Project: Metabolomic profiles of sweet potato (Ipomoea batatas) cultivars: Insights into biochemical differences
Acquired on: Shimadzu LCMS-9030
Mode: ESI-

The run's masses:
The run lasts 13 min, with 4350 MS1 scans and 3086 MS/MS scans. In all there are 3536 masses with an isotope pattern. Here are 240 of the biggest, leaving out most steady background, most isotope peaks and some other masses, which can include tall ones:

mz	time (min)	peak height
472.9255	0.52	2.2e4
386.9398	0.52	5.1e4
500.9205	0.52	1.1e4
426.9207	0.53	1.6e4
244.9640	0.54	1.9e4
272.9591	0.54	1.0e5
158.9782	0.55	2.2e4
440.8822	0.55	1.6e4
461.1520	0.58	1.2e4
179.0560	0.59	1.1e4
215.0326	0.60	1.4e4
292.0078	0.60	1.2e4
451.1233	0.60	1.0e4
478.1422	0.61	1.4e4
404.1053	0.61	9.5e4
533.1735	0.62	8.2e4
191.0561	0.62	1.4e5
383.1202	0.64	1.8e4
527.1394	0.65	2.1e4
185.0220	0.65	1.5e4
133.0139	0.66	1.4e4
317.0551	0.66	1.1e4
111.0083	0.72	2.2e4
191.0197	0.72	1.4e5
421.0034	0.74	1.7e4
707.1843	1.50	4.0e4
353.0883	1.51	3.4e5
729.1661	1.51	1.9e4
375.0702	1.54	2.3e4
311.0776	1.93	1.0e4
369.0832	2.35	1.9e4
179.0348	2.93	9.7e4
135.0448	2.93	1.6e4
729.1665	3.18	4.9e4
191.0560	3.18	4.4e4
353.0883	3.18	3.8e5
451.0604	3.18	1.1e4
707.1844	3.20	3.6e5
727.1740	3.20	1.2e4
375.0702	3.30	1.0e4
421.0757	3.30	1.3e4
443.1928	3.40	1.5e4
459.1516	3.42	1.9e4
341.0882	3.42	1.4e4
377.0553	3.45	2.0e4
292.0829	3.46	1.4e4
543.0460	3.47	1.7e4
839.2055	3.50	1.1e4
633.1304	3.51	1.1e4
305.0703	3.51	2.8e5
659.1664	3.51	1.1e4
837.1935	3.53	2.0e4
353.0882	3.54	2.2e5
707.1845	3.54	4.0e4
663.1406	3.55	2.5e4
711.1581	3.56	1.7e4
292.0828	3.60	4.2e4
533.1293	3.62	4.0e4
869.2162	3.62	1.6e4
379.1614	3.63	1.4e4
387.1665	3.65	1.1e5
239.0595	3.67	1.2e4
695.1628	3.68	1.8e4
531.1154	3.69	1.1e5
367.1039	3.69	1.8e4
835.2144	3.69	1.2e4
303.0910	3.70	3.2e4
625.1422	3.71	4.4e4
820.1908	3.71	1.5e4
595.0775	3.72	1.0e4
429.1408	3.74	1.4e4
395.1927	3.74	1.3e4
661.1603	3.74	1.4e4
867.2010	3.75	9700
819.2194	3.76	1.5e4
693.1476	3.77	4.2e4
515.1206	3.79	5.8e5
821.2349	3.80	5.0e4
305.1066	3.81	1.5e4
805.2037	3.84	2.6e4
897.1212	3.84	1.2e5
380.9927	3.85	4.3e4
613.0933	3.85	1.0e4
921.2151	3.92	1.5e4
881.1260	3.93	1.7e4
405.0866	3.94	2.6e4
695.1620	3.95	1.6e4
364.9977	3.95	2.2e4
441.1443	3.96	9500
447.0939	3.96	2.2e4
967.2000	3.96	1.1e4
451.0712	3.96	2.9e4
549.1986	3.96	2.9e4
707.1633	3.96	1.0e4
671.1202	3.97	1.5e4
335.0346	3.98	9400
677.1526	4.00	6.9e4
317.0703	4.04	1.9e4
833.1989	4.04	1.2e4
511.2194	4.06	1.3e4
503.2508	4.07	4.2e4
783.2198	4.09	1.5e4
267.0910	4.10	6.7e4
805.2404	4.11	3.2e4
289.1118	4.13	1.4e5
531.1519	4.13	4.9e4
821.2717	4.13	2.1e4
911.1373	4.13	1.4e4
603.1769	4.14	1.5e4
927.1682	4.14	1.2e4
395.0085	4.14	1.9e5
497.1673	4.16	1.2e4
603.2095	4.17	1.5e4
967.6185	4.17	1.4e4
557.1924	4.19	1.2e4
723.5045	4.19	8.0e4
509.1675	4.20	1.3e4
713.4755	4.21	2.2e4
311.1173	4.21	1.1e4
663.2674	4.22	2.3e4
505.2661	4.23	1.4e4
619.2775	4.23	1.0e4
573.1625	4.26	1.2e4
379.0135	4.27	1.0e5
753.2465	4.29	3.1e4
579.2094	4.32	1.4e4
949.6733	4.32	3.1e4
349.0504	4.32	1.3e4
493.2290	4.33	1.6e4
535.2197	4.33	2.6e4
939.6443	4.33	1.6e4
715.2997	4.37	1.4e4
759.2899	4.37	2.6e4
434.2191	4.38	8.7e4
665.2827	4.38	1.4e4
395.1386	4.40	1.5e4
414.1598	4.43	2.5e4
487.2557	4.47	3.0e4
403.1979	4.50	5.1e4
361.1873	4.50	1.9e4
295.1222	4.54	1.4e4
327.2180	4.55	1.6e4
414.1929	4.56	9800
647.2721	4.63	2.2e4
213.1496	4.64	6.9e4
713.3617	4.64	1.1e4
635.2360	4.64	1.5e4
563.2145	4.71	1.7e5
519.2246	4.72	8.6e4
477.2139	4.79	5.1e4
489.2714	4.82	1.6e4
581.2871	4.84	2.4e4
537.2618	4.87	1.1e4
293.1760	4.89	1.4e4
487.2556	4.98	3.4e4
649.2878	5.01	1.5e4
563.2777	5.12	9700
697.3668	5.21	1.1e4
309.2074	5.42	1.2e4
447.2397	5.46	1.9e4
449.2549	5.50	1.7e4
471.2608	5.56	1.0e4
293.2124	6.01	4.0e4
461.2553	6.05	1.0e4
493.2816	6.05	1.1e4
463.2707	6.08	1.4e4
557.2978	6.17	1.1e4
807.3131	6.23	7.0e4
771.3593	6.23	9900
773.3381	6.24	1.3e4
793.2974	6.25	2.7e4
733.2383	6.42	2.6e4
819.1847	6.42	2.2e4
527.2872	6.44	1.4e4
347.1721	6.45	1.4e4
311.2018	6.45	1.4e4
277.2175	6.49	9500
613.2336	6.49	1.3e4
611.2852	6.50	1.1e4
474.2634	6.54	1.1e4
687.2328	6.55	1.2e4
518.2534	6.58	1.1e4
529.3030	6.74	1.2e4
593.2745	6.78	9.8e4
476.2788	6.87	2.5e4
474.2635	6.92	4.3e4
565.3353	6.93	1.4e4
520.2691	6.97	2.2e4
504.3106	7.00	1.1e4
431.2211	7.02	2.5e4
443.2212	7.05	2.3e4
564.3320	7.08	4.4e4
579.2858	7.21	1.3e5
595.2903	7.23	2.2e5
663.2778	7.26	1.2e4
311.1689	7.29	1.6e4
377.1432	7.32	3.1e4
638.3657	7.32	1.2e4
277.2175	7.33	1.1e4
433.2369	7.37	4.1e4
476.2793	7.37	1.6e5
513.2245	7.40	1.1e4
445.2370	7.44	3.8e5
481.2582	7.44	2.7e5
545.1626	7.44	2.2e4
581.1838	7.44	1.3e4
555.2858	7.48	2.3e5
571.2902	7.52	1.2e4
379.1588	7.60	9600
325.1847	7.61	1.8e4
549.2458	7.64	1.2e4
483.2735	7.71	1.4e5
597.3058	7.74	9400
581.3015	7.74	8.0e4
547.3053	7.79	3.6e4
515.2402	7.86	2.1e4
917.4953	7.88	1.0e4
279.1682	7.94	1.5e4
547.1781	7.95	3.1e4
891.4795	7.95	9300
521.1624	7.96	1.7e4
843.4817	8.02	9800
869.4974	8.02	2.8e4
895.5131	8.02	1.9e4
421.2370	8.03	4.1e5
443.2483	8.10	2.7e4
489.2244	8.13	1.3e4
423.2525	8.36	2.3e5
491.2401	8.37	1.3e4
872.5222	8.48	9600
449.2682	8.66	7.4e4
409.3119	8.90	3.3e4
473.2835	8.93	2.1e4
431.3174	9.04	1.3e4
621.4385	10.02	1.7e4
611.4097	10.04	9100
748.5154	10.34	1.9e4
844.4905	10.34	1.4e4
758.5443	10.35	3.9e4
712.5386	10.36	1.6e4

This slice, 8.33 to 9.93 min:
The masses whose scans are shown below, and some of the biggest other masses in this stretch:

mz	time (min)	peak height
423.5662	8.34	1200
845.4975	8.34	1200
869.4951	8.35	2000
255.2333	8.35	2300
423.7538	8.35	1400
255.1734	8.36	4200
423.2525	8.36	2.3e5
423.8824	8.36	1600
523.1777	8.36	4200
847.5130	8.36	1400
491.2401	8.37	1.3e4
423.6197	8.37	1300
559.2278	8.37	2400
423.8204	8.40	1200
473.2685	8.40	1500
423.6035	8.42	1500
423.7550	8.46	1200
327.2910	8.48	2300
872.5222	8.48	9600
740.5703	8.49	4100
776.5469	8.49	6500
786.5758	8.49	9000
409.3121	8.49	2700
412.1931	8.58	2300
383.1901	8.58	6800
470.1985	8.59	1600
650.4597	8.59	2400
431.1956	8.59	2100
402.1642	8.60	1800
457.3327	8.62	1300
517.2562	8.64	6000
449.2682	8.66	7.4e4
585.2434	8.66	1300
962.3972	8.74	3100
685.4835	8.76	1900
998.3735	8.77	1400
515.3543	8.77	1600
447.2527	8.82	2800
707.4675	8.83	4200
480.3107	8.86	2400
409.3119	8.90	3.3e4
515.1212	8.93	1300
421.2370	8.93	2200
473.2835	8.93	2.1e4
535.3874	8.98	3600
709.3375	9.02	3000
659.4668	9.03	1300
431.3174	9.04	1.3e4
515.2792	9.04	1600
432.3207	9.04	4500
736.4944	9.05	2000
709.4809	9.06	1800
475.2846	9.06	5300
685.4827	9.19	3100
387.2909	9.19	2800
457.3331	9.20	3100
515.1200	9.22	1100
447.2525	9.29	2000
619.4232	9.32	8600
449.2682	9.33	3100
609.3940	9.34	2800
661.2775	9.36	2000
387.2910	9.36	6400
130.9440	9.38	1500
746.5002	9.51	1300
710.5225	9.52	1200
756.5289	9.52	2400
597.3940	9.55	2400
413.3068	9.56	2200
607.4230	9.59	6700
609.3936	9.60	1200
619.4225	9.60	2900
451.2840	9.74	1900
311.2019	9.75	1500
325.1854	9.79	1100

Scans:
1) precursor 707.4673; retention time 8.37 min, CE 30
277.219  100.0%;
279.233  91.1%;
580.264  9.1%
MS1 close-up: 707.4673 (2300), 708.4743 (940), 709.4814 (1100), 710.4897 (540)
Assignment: Best ion formula, uncertain: C40H68O8P-. This scan alone may not settle the call.

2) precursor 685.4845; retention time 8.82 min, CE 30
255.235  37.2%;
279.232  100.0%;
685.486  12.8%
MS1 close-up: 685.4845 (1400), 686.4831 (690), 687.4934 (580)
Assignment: Likely formula C38H71O8P ([M-H]-, ion C38H70O8P-).
Peaks: m/z 685.486 C38H70O8P- (precursor); m/z 279.232 C18H31O2-

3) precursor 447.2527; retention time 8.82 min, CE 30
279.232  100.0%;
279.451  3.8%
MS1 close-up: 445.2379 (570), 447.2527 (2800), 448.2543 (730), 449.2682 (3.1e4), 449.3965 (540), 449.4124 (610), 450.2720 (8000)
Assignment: Best ion formula, uncertain: C22H40O7P-. This scan alone may not settle the call.
Peaks: m/z 279.232 C18H31O2-
Structure candidates for C22H41O7P [M-H]-, most likely first: CCCCCC=CCC=CCCCCCCCC(=O)OCC(O)COP(=O)(O)OC 30%; other 70%

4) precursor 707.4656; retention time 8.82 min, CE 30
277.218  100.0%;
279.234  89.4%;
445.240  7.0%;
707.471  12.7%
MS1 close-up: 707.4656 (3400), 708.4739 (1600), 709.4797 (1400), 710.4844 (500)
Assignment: Likely the lipid PA 35:2 (C38H71O8P, [M+Na-2H]-). Another ion of the same compound would help confirm this.
Peaks: m/z 279.234 C18H31O2-; m/z 277.218 C18H29O2-

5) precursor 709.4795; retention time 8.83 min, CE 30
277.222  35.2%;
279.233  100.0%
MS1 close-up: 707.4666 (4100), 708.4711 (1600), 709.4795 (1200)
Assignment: Likely formula C40H71O8P ([M-H]-, ion C40H70O8P-). This scan alone may not settle the call.
Peaks: m/z 279.233 C18H31O2-
Structure candidates for C40H71O8P [M-H]-, most likely first: CCC=CCC=CCC=CCCCCCCCC(=O)OC(COC(=O)CCCCCCCC=CCCCCCCCC)COP(=O)(O)OC 23%; CCC=CCC=CCC=CCCCCCCCCCC(=O)OC(COC(=O)CCCCCCCC=CCCCCCC)COP(=O)(O)OC 6%; CCCCC=CCC=CCCCCCCCC(=O)OCC(COP(=O)(O)OCC)OC(=O)CCCCCCCC=CCC=CCCCCC 6%; CCCC=CCC=CCCCCCCCC(=O)OCC(COP(=O)(O)OCCC)OC(=O)CCCCCCCC=CCC=CCCCCC 4%; other 61%

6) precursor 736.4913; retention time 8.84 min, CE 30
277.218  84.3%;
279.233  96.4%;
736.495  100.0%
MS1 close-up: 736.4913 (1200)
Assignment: Likely formula C41H72NO8P ([M-H]-, ion C41H71NO8P-).
Peaks: m/z 736.495 C41H71NO8P- (precursor); m/z 279.233 C18H31O2-; m/z 277.218 C18H29O2-

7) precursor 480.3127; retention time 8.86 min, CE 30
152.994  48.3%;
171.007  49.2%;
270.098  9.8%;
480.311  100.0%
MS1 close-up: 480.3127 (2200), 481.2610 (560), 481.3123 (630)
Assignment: Best ion formula, uncertain: C23H47NO7P-. This scan alone may not settle the call.

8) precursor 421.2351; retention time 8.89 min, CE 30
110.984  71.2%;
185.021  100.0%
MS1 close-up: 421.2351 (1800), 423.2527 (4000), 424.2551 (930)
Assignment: Likely formula C20H39O7P ([M-H]-, ion C20H38O7P-).
Peaks: m/z 185.021 C4H10O6P-; m/z 110.984 CH4O4P-
Structure candidates for C20H39O7P [M-H]-, most likely first: CCCCCCC=CCCCCCCCC(=O)OCC(O)COP(=O)(O)OC (in silico) 14%; other 86%

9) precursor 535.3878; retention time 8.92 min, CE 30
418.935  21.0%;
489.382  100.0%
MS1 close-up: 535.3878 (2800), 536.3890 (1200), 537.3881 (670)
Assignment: Best ion formula, uncertain: C28H55O9-. This scan alone may not settle the call.

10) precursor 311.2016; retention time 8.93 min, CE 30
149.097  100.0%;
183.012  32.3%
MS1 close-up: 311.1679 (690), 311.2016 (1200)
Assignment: Likely formula C21H28O2 ([M-H]-, ion C21H27O2-).
Peaks: m/z 149.097 C10H13O-
Structure candidates for C21H28O2 [M-H]-, most likely first: 2-[(3,5-diethyl-2-hydroxyphenyl)methyl]-4,6-diethylphenol, CCc1cc(CC)c(O)c(Cc2cc(CC)cc(CC)c2O)c1 10%; Cc1cc(Cc2cc(C)c(C(C)C)cc2O)c(O)cc1C(C)C 7%; 2-tert-butyl-6-[(3-tert-butyl-2-hydroxyphenyl)methyl]phenol, CC(C)(C)c1cccc(Cc2cccc(C(C)(C)C)c2O)c1O 6%; 4-tert-butyl-2-[(5-tert-butyl-2-hydroxyphenyl)methyl]phenol, CC(C)(C)c1ccc(O)c(Cc2cc(C(C)(C)C)ccc2O)c1 6%; other 71%

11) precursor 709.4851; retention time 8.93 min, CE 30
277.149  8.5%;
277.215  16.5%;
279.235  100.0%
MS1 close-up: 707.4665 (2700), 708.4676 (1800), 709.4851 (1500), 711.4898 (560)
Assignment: Ion formula C40H70O8P-; adduct and structure open. This scan alone may not settle the call.

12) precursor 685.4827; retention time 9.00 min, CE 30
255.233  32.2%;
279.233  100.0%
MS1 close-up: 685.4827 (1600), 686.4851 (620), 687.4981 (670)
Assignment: Likely formula C38H71O8P ([M-H]-, ion C38H70O8P-). Likely class: Glycerophospholipids.
Peaks: m/z 279.233 C18H31O2-; m/z 255.233 C16H31O2-

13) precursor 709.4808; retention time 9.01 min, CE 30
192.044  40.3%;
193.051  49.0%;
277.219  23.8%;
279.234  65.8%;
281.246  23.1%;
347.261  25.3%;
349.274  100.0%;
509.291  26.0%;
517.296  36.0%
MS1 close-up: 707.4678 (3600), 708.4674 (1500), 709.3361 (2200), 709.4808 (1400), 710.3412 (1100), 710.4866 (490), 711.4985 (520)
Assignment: Likely formula C40H71O8P ([M-H]-, ion C40H70O8P-). This scan alone may not settle the call. The spectrum may be mixed.
Peaks: m/z 349.274 C22H37O3-; m/z 279.234 C18H31O2-; m/z 193.051 C10H9O4-
Structure candidates for C40H71O8P [M-H]-, most likely first: CCC=CCC=CCC=CCCCCCCCC(=O)OC(COC(=O)CCCCCCCC=CCCCCCCCC)COP(=O)(O)OC 23%; CCC=CCC=CCC=CCCCCCCCCCC(=O)OC(COC(=O)CCCCCCCC=CCCCCCC)COP(=O)(O)OC 6%; CCCCC=CCC=CCCCCCCCC(=O)OCC(COP(=O)(O)OCC)OC(=O)CCCCCCCC=CCC=CCCCCC 6%; CCCC=CCC=CCCCCCCCC(=O)OCC(COP(=O)(O)OCCC)OC(=O)CCCCCCCC=CCC=CCCCCC 4%; other 61%

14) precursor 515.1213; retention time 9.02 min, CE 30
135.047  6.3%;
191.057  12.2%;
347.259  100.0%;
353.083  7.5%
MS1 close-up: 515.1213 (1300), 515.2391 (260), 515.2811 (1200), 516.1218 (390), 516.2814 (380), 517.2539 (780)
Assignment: Best ion formula, uncertain: C25H23O12-. Much of the strong signal is not assigned to this ion. The spectrum may be mixed.

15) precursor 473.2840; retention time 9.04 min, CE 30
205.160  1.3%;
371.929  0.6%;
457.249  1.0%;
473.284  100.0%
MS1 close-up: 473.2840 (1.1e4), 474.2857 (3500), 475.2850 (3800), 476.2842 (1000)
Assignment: Likely formula C28H43O4P ([M-H]-, ion C28H42O4P-). This scan alone may not settle the call.
Peaks: m/z 473.284 C28H42O4P- (precursor); m/z 457.249 C27H38O4P- (CH4 lost); m/z 205.160 C14H21O-
Structure candidates for C28H43O4P [M-H]-, most likely first: bis(2,4-ditert-butylphenyl) hydrogen phosphate, CC(C)(C)c1ccc(OP(=O)(O)Oc2ccc(C(C)(C)C)cc2C(C)(C)C)c(C(C)(C)C)c1 39%; bis(3,5-ditert-butyl-4-hydroxyphenyl)phosphinic acid, CC(C)(C)c1cc(P(=O)(O)c2cc(C(C)(C)C)c(O)c(C(C)(C)C)c2)cc(C(C)(C)C)c1O 10%; bis(3,5-ditert-butylphenyl) hydrogen phosphate, CC(C)(C)c1cc(OP(=O)(O)Oc2cc(C(C)(C)C)cc(C(C)(C)C)c2)cc(C(C)(C)C)c1 4%; other 47%

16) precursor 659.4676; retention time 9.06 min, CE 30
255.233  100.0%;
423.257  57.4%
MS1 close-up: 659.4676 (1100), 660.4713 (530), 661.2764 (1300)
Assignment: Tentatively CCCCCCC=CCCCCCCCC(=O)OC(COC(=O)CCCCCCCCCCCCCCC)COP(=O)(O)OC or a related isomer (C36H69O8P, [M-H]-).
Peaks: m/z 255.233 C16H31O2-

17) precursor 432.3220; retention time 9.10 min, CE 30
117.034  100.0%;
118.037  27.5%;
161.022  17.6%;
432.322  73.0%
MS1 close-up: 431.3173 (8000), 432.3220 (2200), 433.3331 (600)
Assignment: Likely formula C27H44O4 ([M-H]-, ion C27H43O4-). The selected precursor is its M+1 isotope peak.

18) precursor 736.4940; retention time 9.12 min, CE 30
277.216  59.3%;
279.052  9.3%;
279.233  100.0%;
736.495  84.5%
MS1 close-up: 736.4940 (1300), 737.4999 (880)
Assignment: Likely formula C41H72NO8P ([M-H]-, ion C41H71NO8P-). This scan alone may not settle the call.
Peaks: m/z 736.495 C41H71NO8P- (precursor); m/z 279.233 C18H31O2-; m/z 277.216 C18H29O2-

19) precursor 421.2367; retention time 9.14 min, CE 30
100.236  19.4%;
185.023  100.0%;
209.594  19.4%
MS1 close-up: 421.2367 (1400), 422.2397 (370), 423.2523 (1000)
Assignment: Likely formula C20H39O7P ([M-H]-, ion C20H38O7P-). This scan alone may not settle the call.
Peaks: m/z 185.023 C4H10O6P-
Structure candidates for C20H39O7P [M-H]-, most likely first: CCCCCCC=CCCCCCCCC(=O)OCC(O)COP(=O)(O)OC (in silico) 10%; other 90%

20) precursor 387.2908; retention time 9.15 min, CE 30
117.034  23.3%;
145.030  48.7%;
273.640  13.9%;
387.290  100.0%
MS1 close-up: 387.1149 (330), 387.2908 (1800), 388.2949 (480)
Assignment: Likely formula C25H40O3 ([M-H]-, ion C25H39O3-). This scan alone may not settle the call.
Peaks: m/z 387.290 C25H39O3- (precursor); m/z 145.030 C9H5O2-; m/z 117.034 C8H5O-
Structure candidates for C25H40O3 [M-H]-, most likely first: Hexadecyl 3-(4-hydroxyphenyl)prop-2-enoate, CCCCCCCCCCCCCCCCOC(=O)C=Cc1ccc(O)cc1 20%; other 80%

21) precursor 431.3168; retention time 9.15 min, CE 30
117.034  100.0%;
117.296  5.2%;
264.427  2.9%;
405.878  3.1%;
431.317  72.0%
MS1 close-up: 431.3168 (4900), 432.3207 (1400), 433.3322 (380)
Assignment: Likely formula C27H44O4 ([M-H]-, ion C27H43O4-). This scan alone may not settle the call.
Peaks: m/z 431.317 C27H43O4- (precursor); m/z 117.034 C8H5O-

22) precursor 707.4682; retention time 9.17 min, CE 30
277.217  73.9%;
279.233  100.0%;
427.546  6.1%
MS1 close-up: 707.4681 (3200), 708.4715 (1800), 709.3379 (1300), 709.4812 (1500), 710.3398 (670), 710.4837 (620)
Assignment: Likely formula C40H69O8P ([M-H]-, ion C40H68O8P-).
Peaks: m/z 279.233 C18H31O2-; m/z 277.217 C18H29O2-
Structure candidates for C40H69O8P [M-H]-, most likely first: CCCCCC=CCC=CCC=CCCCCC(=O)OCC(COP(=O)(O)OC)OC(=O)CCCCCCCC=CCC=CCCCCC (in silico) 16%; other 84%

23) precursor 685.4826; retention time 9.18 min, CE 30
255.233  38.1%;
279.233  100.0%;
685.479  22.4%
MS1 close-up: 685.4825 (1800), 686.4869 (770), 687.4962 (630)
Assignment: Likely formula C38H71O8P ([M-H]-, ion C38H70O8P-).
Peaks: m/z 685.479 C38H70O8P- (precursor); m/z 279.233 C18H31O2-; m/z 255.233 C16H31O2-

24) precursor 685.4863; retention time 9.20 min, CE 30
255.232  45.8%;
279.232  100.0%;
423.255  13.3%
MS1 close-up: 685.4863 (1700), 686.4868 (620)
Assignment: [M-H]- of C38H71O8P: CCCCCC=CCC=CCCCCCCCC(=O)OC(COC(=O)CCCCCCCCCCCCCCC)COP(=O)(O)OC, or an isomer much like it.
Peaks: m/z 279.232 C18H31O2-; m/z 255.232 C16H31O2-
Structure candidates for C38H71O8P [M-H]-, most likely first: CCCCCC=CCC=CCCCCCCCC(=O)OC(COC(=O)CCCCCCCCCCCCCCC)COP(=O)(O)OC 16%; CCCCCCCC=CCCCCCCCC(=O)OCC(COP(=O)(O)OC)OC(=O)CCCCCCCC=CCCCCCCC 5%; CCCCCCC=CCC=CCCCCCCCC(=O)OC(COC(=O)CCCCCCCCCCCCCC)COP(=O)(O)OC 4%; CCCCCC=CCC=CCCCCCCCC(=O)OCC(COP(=O)(O)OC)OC(=O)CCCCCCCCCCCCCCC (in silico) 3%; other 72%

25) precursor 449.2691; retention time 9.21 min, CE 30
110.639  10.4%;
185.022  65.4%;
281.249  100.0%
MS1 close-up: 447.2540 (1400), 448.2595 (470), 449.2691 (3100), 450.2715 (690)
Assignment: Likely formula C22H43O7P ([M-H]-, ion C22H42O7P-). Likely class: Glycerophospholipids. This scan alone may not settle the call.
Peaks: m/z 281.249 C18H33O2-; m/z 185.022 C4H10O6P-
Structure candidates for C22H43O7P [M-H]-, most likely first: CCCCCCCCC=CCCCCCCCC(=O)OCC(O)COP(=O)(O)OC 43%; CCCCCCCCC=CCCCCCCCC(=O)OC(CO)COP(=O)(O)OC 15%; (2-methoxy-3-phosphonooxypropyl) (Z)-octadec-9-enoate, CCCCCCCCC=CCCCCCCCC(=O)OCC(COP(=O)(O)O)OC 4%; other 38%

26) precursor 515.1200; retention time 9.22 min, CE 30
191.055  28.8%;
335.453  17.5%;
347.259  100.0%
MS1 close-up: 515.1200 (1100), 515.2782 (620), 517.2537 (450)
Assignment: Ion formula C25H23O12-; adduct and structure open. Much of the strong signal is not assigned to this ion.

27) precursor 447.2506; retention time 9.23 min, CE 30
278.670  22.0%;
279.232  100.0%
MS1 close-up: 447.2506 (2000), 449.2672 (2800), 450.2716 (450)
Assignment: Best ion formula, uncertain: C22H40O7P-. Possibly formed in the source.
Peaks: m/z 279.232 C18H31O2-

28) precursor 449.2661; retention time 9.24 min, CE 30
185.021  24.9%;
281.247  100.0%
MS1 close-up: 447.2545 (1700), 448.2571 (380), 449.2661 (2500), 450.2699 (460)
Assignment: Tentatively CCCCCCCCC=CCCCCCCCC(=O)OCC(O)COP(=O)(O)OC or a related isomer (C22H43O7P, [M-H]-).
Peaks: m/z 281.247 C18H33O2-; m/z 185.021 C4H10O6P-
Structure candidates for C22H43O7P [M-H]-, most likely first: CCCCCCCCC=CCCCCCCCC(=O)OCC(O)COP(=O)(O)OC 28%; CCCCCCCCC=CCCCCCCCC(=O)OC(CO)COP(=O)(O)OC 19%; (2-methoxy-3-phosphonooxypropyl) (Z)-octadec-9-enoate, CCCCCCCCC=CCCCCCCCC(=O)OCC(COP(=O)(O)O)OC 4%; other 49%

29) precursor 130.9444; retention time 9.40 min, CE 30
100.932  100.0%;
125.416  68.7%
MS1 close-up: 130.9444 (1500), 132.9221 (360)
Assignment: Reads as inorganic or metal-containing ion. This scan alone may not settle the call.

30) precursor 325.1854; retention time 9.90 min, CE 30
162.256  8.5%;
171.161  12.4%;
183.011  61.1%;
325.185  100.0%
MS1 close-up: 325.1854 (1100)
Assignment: Tentatively Dodecylbenzenesulfonic acid, CCCCCCCCCCCCc1ccc(S(=O)(=O)O)cc1 or a related isomer (C18H30O3S, [M-H]-). Likely class: Benzene and substituted derivatives. This scan alone may not settle the call.
Peaks: m/z 325.185 C18H29O3S- (precursor); m/z 183.011 C8H7O3S-
Structure candidates for C18H30O3S [M-H]-, most likely first: Dodecylbenzenesulfonic acid, CCCCCCCCCCCCc1ccc(S(=O)(=O)O)cc1 38%; 4-dodecan-3-ylbenzenesulfonic acid, CCCCCCCCCC(CC)c1ccc(S(=O)(=O)O)cc1 9%; 2-dodecylbenzenesulfonic acid, CCCCCCCCCCCCc1ccccc1S(=O)(=O)O 5%; 4-(4,6,8-trimethylnonan-2-yl)benzenesulfonic acid, CC(C)CC(C)CC(C)CC(C)c1ccc(S(=O)(=O)O)cc1 4%; other 44%

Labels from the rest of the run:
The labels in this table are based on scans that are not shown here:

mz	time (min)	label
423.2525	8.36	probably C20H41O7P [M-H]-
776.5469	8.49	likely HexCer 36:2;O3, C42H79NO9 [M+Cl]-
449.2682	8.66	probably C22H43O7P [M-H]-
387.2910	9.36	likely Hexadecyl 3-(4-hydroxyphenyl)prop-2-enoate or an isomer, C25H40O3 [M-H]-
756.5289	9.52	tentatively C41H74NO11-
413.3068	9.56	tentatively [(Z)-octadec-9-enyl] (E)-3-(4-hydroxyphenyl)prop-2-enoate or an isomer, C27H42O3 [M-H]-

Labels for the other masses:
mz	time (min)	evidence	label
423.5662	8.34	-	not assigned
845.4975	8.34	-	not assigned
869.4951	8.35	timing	probably [2M+Na-2H]- of the molecule that gives 423.2525 (C20H41O7P)
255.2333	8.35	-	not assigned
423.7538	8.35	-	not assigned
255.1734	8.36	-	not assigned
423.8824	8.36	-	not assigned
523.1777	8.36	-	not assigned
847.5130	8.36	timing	probably [2M-H]- of the molecule that gives 423.2525 (C20H41O7P)
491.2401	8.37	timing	probably [M-H+HCOONa]- of the molecule that gives 423.2525 (C20H41O7P)
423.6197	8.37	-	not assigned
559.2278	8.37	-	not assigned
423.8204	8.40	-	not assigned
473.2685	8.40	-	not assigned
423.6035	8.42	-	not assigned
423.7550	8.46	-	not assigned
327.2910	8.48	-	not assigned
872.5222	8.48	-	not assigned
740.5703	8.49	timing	probably [M-H]- of the molecule that gives 776.5469 (likely HexCer 36:2;O3)
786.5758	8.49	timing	probably [M+HCOO]- of the molecule that gives 776.5469 (likely HexCer 36:2;O3)
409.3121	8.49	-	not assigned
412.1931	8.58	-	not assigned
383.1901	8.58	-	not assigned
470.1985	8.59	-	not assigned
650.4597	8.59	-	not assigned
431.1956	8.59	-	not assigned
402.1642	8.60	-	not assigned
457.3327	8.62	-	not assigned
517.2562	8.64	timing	probably [M-H+HCOONa]- of the molecule that gives 449.2682 (C22H43O7P)
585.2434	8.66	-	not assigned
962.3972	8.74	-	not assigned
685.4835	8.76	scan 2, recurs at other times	probably C38H71O8P [M-H]- (perhaps background, or a peak's tail)
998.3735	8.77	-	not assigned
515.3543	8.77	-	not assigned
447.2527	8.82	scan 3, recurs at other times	tentatively C22H40O7P- (perhaps background, or a peak's tail)
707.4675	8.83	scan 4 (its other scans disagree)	likely PA 35:2, C38H71O8P [M+Na-2H]-
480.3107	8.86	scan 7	tentatively C23H47NO7P-
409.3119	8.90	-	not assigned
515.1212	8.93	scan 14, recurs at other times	tentatively C25H23O12- (the spectrum may be mixed) (perhaps background, or a peak's tail)
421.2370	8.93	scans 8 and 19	probably C20H39O7P [M-H]-
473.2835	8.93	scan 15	probably C28H43O4P [M-H]-
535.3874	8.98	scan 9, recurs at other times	tentatively C28H55O9- (perhaps background, or a peak's tail)
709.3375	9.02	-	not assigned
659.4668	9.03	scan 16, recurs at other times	tentatively CCCCCCC=CCCCCCCCC(=O)OC(COC(=O)CCCCCCCCCCCCCCC)COP(=O)(O)OC or an isomer, C36H69O8P [M-H]- (perhaps background, or a peak's tail)
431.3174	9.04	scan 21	probably C27H44O4 [M-H]-
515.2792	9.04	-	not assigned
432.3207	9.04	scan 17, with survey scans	probably an isotope peak of 431.3174
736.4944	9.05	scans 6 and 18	probably C41H72NO8P [M-H]-
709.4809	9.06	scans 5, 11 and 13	probably C40H71O8P [M-H]-
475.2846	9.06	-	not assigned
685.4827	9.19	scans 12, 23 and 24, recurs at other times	CCCCCC=CCC=CCCCCCCCC(=O)OC(COC(=O)CCCCCCCCCCCCCCC)COP(=O)(O)OC or an isomer, C38H71O8P [M-H]- (perhaps background, or a peak's tail)
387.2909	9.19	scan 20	probably C25H40O3 [M-H]-
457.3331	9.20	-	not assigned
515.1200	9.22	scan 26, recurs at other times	probably C25H23O12- (the spectrum may be mixed) (perhaps background, or a peak's tail)
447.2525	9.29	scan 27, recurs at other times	tentatively C22H40O7P- (perhaps background, or a peak's tail)
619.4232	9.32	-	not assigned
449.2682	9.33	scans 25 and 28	tentatively CCCCCCCCC=CCCCCCCCC(=O)OCC(O)COP(=O)(O)OC or an isomer, C22H43O7P [M-H]-
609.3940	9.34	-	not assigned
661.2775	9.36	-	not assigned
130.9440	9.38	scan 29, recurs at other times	probably an inorganic or metal-containing ion (perhaps background, or a peak's tail)
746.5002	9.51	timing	probably [M+Cl]- of the molecule that gives 756.5289 (tentatively C40H73NO9)
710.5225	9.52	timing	probably [M-H]- of the molecule that gives 756.5289 (tentatively C40H73NO9)
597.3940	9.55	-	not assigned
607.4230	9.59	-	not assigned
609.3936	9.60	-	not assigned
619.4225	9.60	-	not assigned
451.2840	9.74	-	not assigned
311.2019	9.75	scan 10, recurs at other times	probably C21H28O2 [M-H]- (perhaps background, or a peak's tail)
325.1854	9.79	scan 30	tentatively Dodecylbenzenesulfonic acid or an isomer, C18H30O3S [M-H]-, usually a lab contaminant

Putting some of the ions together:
- At 8.36 min, 4 masses probably come from one molecule, C20H41O7P: 423.2525 [M-H]-, 491.2401 [M-H+HCOONa]-, 847.5130 [2M-H]- and 869.4951 [2M+Na-2H]-.
- At 8.49 min, 3 masses probably come from one molecule, likely HexCer 36:2;O3 (C42H79NO9): 776.5469 [M+Cl]-, 740.5703 [M-H]- and 786.5758 [M+HCOO]-.
- At 8.66 min, 2 masses probably come from one molecule, C22H43O7P: 449.2682 [M-H]- and 517.2562 [M-H+HCOONa]-.
- At 9.52 min, 3 masses probably come from one molecule, C40H73NO9: 756.5289 [M+HCOO]-, 710.5225 [M-H]- and 746.5002 [M+Cl]-.